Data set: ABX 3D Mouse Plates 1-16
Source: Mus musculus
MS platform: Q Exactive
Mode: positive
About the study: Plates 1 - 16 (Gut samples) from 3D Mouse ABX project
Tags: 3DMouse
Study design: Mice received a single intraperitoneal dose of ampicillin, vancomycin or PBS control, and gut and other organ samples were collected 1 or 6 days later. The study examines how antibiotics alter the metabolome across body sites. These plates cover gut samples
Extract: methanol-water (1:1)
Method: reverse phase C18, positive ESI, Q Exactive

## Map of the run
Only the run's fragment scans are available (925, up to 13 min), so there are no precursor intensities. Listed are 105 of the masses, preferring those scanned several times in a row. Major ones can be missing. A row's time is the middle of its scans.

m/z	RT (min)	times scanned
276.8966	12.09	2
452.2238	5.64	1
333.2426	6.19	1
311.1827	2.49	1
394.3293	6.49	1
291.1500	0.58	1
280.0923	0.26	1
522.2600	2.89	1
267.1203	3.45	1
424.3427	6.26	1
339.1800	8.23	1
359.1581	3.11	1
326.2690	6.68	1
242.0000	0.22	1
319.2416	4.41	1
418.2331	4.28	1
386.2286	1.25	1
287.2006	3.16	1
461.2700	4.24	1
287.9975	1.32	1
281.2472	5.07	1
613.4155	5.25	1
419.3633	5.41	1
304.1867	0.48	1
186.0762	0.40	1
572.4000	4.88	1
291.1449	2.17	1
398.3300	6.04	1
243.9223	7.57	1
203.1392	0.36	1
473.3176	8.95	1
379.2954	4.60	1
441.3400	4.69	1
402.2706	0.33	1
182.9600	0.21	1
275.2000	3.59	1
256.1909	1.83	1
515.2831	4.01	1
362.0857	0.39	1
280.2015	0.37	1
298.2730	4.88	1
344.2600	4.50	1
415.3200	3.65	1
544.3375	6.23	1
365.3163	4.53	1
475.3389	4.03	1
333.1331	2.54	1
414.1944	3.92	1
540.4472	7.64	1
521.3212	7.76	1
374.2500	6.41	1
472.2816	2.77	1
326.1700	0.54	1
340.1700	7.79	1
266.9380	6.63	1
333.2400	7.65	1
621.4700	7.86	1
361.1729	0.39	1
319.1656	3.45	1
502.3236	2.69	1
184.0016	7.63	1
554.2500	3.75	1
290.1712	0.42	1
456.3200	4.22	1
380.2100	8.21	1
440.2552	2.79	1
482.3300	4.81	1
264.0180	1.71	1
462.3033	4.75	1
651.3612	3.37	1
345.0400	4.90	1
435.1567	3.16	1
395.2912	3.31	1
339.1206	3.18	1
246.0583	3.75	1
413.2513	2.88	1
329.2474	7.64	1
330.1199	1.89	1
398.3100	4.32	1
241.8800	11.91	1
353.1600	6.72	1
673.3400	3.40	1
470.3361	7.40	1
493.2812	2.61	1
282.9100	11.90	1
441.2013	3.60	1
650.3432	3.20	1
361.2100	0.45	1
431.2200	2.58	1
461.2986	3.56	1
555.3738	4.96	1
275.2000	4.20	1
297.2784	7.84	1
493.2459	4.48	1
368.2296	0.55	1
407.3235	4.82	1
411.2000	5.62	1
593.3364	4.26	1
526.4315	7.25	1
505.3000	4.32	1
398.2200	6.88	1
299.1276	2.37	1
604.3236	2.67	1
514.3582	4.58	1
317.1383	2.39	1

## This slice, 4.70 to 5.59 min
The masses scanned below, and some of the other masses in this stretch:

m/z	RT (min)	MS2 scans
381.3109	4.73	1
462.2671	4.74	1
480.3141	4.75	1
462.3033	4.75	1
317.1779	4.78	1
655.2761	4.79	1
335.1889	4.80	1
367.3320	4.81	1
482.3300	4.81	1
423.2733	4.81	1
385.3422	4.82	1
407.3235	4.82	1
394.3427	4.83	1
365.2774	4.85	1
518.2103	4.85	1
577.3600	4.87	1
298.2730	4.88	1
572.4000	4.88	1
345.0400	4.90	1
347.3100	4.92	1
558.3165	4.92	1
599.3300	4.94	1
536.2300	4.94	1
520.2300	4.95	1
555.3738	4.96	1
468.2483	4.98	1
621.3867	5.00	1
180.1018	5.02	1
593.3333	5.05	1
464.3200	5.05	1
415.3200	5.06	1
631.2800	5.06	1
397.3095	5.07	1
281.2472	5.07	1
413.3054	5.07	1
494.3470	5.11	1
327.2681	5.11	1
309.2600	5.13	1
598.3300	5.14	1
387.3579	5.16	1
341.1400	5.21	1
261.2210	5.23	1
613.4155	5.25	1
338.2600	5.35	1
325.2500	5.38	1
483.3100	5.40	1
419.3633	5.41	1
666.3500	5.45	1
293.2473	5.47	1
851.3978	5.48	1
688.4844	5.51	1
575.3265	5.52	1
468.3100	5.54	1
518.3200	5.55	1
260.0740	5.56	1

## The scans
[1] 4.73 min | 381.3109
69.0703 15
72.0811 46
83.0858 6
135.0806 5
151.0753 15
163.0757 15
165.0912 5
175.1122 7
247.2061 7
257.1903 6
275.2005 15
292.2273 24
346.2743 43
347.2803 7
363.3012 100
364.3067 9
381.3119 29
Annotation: Ion C22H41N2O3+, likely [M+H]+ of C22H40N2O3; structure open. Estimated probability 0.95.

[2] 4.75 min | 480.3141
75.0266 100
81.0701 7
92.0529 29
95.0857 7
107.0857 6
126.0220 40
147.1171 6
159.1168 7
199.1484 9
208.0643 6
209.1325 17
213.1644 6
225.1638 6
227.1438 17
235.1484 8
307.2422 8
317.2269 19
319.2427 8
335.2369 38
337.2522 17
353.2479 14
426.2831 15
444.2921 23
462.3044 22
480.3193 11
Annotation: Ion C27H46NO4S+, likely [M+H]+ of C27H45NO4S; structure open. Estimated probability 0.92. Class: Steroids and steroid derivatives.
Structure candidates for C27H45NO4S [M+H]+, most likely first: CSCCNC(=O)CCC(C)C1CCC2C3C(O)CC4CC(O)CCC4(C)C3CC(=O)C12C (in silico): 14%; not listed: 86%

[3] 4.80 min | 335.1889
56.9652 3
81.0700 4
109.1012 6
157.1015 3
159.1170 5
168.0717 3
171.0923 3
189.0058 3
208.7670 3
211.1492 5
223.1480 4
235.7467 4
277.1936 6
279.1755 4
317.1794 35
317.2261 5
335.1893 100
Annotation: Losses from the precursor: H2O to 317.1794. Low-mass fragments fit 171.0923 C11H11N2+, 159.1170 C12H15+, 157.1015 C12H13+, 109.1012 C8H13+, 81.0700 C6H9+. Formula candidates: C19H28ClN2O+, score 0.08. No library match.

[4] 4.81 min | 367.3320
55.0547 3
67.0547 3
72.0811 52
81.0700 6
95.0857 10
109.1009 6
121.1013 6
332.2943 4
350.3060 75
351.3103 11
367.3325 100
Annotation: Ion formula C22H43N2O2+; adduct and structure open. Estimated probability 0.99.

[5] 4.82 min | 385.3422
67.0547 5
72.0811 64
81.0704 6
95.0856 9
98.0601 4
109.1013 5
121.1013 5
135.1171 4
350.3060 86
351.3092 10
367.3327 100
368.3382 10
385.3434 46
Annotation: Fragments: 367.3327 C22H43N2O2+, 350.3060 C22H40NO2+, 121.1013 C9H13+, 95.0856 C7H11+, 81.0704 C6H9+, 72.0811 C4H10N+. Ion C22H45N2O3+, likely [M+H]+ of C22H44N2O3; structure open. Estimated probability 0.98.

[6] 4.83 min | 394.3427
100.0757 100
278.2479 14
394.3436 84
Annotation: Assigned ions: 278.2479 C18H32NO+, 100.0757 C5H10NO+. Ion C23H44N3O2+, likely [M+H]+ of C23H43N3O2; structure open. Estimated probability 0.97.
Structure candidates for C23H43N3O2 [M+H]+, most likely first: CCCCCC=CCC=CCCCC(=O)NCCCCNCCCNC(C)=O (in silico): 15%; not listed: 85%

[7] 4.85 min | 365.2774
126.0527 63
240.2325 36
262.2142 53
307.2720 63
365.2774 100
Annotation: [M+Na]+ of C19H38N2O3: Lauramidopropyl betaine, CCCCCCCCCCCC(=O)NCCC[N+](C)(C)CC(=O)[O-], or an isomer much like it. Estimated probability 0.94. Class: Carboxylic acids and derivatives.

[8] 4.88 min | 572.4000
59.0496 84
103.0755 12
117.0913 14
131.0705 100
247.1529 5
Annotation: Assigned product ions: 131.0705 C6H11O3+, 117.0913 C6H13O2+, 103.0755 C5H11O2+, 59.0496 C3H7O+. Ion C27H58NO11+, likely [M+NH4]+ of C27H54O11; structure open. Estimated probability 0.99.
Structure candidates for C27H54O11 [M+NH4]+, most likely first: CC(O)COC(C)COC(C)COC(C)COC(C)COC(C)COC(C)COC(C)COC(C)C(=O)O (in silico): 10%; CC(O)COC(C)COC(C)COC(C)C(=O)OC(C)COC(C)COC(C)COC(C)COC(C)CO: 8%; CC(O)COC(C)COC(C)COC(C)COC(C)COC(C)COC(C)COC(C)COCCC(=O)O: 7%; not listed: 75%

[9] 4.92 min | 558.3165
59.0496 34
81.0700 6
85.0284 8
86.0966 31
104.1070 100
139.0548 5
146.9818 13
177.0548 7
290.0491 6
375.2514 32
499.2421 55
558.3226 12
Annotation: Fragments: 499.2421 C23H41NaO8P+, 104.1070 C5H14NO+, 59.0496 C3H7O+. Ion C26H50NNaO8P+, likely [M+Na]+ of C26H50NO8P; structure open. Estimated probability 0.96. Class: Glycerophospholipids.

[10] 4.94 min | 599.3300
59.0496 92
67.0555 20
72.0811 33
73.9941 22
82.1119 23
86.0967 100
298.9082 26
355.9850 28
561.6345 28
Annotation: Low-mass fragments fit 86.0967 C5H12N+, 72.0811 C4H10N+, 59.0496 C3H7O+. No formula scored well. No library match.

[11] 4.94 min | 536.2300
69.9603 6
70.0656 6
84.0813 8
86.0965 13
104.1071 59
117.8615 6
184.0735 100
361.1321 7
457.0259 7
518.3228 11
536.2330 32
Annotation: Low-mass fragments fit 104.1071 C5H14NO+, 86.0965 C5H12N+, 84.0813 C5H10N+, 70.0656 C4H8N+. Formula candidates: C30H34NO8+, score 0.11. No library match.

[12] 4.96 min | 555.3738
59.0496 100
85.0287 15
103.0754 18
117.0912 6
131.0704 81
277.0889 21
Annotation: Appears at about the same time as scan 8, and together they fit one molecule, C27H54O11, as [M+NH4]+ there and [M+H]+ here. The ion is then C27H55O11+.

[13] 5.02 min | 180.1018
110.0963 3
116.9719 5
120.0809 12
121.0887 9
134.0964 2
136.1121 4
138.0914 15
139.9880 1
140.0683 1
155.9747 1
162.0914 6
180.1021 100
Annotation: Assigned product ions: 138.0914 C8H12NO+, 120.0809 C8H10N+. Ion formula C10H14NO2+; adduct and structure open. Estimated probability 0.99.

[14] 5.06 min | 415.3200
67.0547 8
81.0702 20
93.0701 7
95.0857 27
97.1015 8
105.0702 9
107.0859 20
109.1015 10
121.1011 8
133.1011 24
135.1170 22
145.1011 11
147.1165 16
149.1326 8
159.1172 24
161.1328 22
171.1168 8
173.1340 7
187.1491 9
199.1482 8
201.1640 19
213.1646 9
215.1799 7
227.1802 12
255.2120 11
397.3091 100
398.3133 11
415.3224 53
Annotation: Ion formula C27H43O3+; adduct and structure open. Estimated probability 1.00. Class: Steroids and steroid derivatives.

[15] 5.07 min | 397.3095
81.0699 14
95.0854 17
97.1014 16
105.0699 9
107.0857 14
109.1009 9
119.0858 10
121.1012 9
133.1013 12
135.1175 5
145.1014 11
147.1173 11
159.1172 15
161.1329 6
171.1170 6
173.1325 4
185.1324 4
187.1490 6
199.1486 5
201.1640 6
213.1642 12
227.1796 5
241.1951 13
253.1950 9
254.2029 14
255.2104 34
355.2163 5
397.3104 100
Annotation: Assigned ions: 255.2104 C19H27+, 159.1172 C12H15+, 97.1014 C7H13+, 95.0854 C7H11+. Ion formula C27H41O2+; adduct and structure open. Estimated probability 1.00. Class: Steroids and steroid derivatives.

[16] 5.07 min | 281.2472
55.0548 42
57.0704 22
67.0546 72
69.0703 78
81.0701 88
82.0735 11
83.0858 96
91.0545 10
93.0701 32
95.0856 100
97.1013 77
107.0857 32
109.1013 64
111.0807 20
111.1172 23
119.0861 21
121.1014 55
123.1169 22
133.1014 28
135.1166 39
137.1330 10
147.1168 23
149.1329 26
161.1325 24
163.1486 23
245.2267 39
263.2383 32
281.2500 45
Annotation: Ion formula C18H33O2+; adduct and structure open. Estimated probability 1.00. Class: Fatty Acyls.

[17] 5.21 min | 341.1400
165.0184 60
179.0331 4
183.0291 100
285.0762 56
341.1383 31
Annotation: [M+H]+ of C20H20O5; best candidate, uncertain: 8-Prenylnaringenin, CC(C)=CCc1c(O)cc(O)c2c1OC(c1ccc(O)cc1)CC2=O. Estimated probability 0.50. Class: Flavonoids.
Structure candidates for C20H20O5 [M+H]+, most likely first: 8-Prenylnaringenin, CC(C)=CCc1c(O)cc(O)c2c1OC(c1ccc(O)cc1)CC2=O: 50%; 6-Prenylnaringenin, CC(C)=CCc1c(O)cc2c(c1O)C(=O)CC(c1ccc(O)cc1)O2: 21%; not listed: 29%

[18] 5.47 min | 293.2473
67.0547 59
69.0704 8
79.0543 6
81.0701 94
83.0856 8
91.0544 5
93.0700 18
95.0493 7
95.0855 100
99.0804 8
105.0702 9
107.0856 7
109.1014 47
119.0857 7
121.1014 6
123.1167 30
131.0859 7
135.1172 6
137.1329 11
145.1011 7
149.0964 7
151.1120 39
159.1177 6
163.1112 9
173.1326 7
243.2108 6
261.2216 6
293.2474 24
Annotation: A weak lead: FA 18:3 methyl ester, C19H32O2, [M+H]+. Estimated probability 0.58.

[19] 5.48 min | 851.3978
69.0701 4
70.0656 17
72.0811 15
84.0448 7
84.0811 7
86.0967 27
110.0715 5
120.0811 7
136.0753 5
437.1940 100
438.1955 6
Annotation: Low-mass fragments fit 86.0967 C5H12N+, 84.0811 C5H10N+, 84.0448 C4H6NO+, 72.0811 C4H10N+, 70.0656 C4H8N+. No formula scored well. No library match.

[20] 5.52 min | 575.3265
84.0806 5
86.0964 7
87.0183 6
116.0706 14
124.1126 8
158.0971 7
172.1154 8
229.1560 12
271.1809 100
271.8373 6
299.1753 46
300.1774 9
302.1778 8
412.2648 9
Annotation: Low-mass fragments fit 158.0971 C11H12N+, 124.1126 C8H14N+, 116.0706 C5H10NO2+, 86.0964 C5H12N+, 84.0806 C5H10N+. No formula scored well. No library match.

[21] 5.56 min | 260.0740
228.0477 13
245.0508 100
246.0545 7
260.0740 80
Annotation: Losses from the precursor: CH4O to 228.0477. Tentative composition C14H14NO2S+. Estimated probability 0.53.

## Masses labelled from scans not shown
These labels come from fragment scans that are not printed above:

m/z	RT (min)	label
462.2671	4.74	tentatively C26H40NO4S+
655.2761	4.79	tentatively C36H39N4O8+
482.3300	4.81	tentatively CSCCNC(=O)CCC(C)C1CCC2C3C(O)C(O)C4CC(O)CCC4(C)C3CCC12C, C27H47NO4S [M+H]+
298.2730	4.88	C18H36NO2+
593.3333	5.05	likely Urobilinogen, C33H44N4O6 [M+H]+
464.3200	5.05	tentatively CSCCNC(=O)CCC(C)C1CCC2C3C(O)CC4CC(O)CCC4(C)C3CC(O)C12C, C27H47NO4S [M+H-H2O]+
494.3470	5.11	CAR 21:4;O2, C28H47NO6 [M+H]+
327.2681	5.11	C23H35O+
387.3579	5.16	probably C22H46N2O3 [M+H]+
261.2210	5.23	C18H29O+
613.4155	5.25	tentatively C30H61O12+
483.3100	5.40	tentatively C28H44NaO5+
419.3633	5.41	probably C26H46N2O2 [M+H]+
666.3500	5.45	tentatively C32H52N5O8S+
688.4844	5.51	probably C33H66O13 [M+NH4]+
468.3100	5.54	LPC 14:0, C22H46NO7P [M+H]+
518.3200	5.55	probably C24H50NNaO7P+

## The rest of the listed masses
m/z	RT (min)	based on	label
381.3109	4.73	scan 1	probably C22H40N2O3 [M+H]+
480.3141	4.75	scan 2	probably C27H45NO4S [M+H]+
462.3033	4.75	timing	probably [M+H-H2O]+ of the molecule that gives 480.3141 (C27H45NO4S)
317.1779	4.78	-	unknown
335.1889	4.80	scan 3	unknown
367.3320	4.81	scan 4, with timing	probably [M+H-H2O]+ of the molecule that gives 385.3422 (C22H44N2O3)
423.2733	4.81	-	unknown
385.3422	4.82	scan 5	probably C22H44N2O3 [M+H]+
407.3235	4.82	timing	probably [M+Na]+ of the molecule that gives 385.3422 (C22H44N2O3)
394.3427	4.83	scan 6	probably C23H43N3O2 [M+H]+
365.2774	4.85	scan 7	Lauramidopropyl betaine or an isomer, C19H38N2O3 [M+Na]+, usually a lab contaminant
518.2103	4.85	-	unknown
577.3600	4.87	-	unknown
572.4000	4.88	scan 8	probably C27H54O11 [M+NH4]+
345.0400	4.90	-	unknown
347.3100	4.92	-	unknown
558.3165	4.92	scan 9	probably C26H50NO8P [M+Na]+
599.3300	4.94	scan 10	unknown
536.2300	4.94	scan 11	unknown
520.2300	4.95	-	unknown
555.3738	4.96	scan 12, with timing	probably [M+H]+ of the molecule that gives 572.4000 (C27H54O11)
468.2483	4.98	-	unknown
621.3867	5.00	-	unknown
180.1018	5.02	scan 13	C10H14NO2+
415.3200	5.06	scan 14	C27H43O3+
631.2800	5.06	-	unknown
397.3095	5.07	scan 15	C27H41O2+
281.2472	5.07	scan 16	C18H33O2+
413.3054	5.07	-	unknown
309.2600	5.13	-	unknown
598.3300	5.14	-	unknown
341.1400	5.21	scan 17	tentatively 8-Prenylnaringenin, C20H20O5 [M+H]+
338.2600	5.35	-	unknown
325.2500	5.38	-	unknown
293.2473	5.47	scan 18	tentatively FA 18:3 methyl ester, C19H32O2 [M+H]+
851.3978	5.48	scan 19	unknown
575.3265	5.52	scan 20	unknown
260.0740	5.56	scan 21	tentatively C14H14NO2S+

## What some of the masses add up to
- At 4.75 min, 2 masses probably come from one molecule, C27H45NO4S: 480.3141 [M+H]+ and 462.3033 [M+H-H2O]+.
- At 4.82 min, 3 masses probably come from one molecule, C22H44N2O3: 385.3422 [M+H]+, 407.3235 [M+Na]+ and 367.3320 [M+H-H2O]+.
- At 4.88 min, 2 masses probably come from one molecule, C27H54O11: 572.4000 [M+NH4]+ and 555.3738 [M+H]+.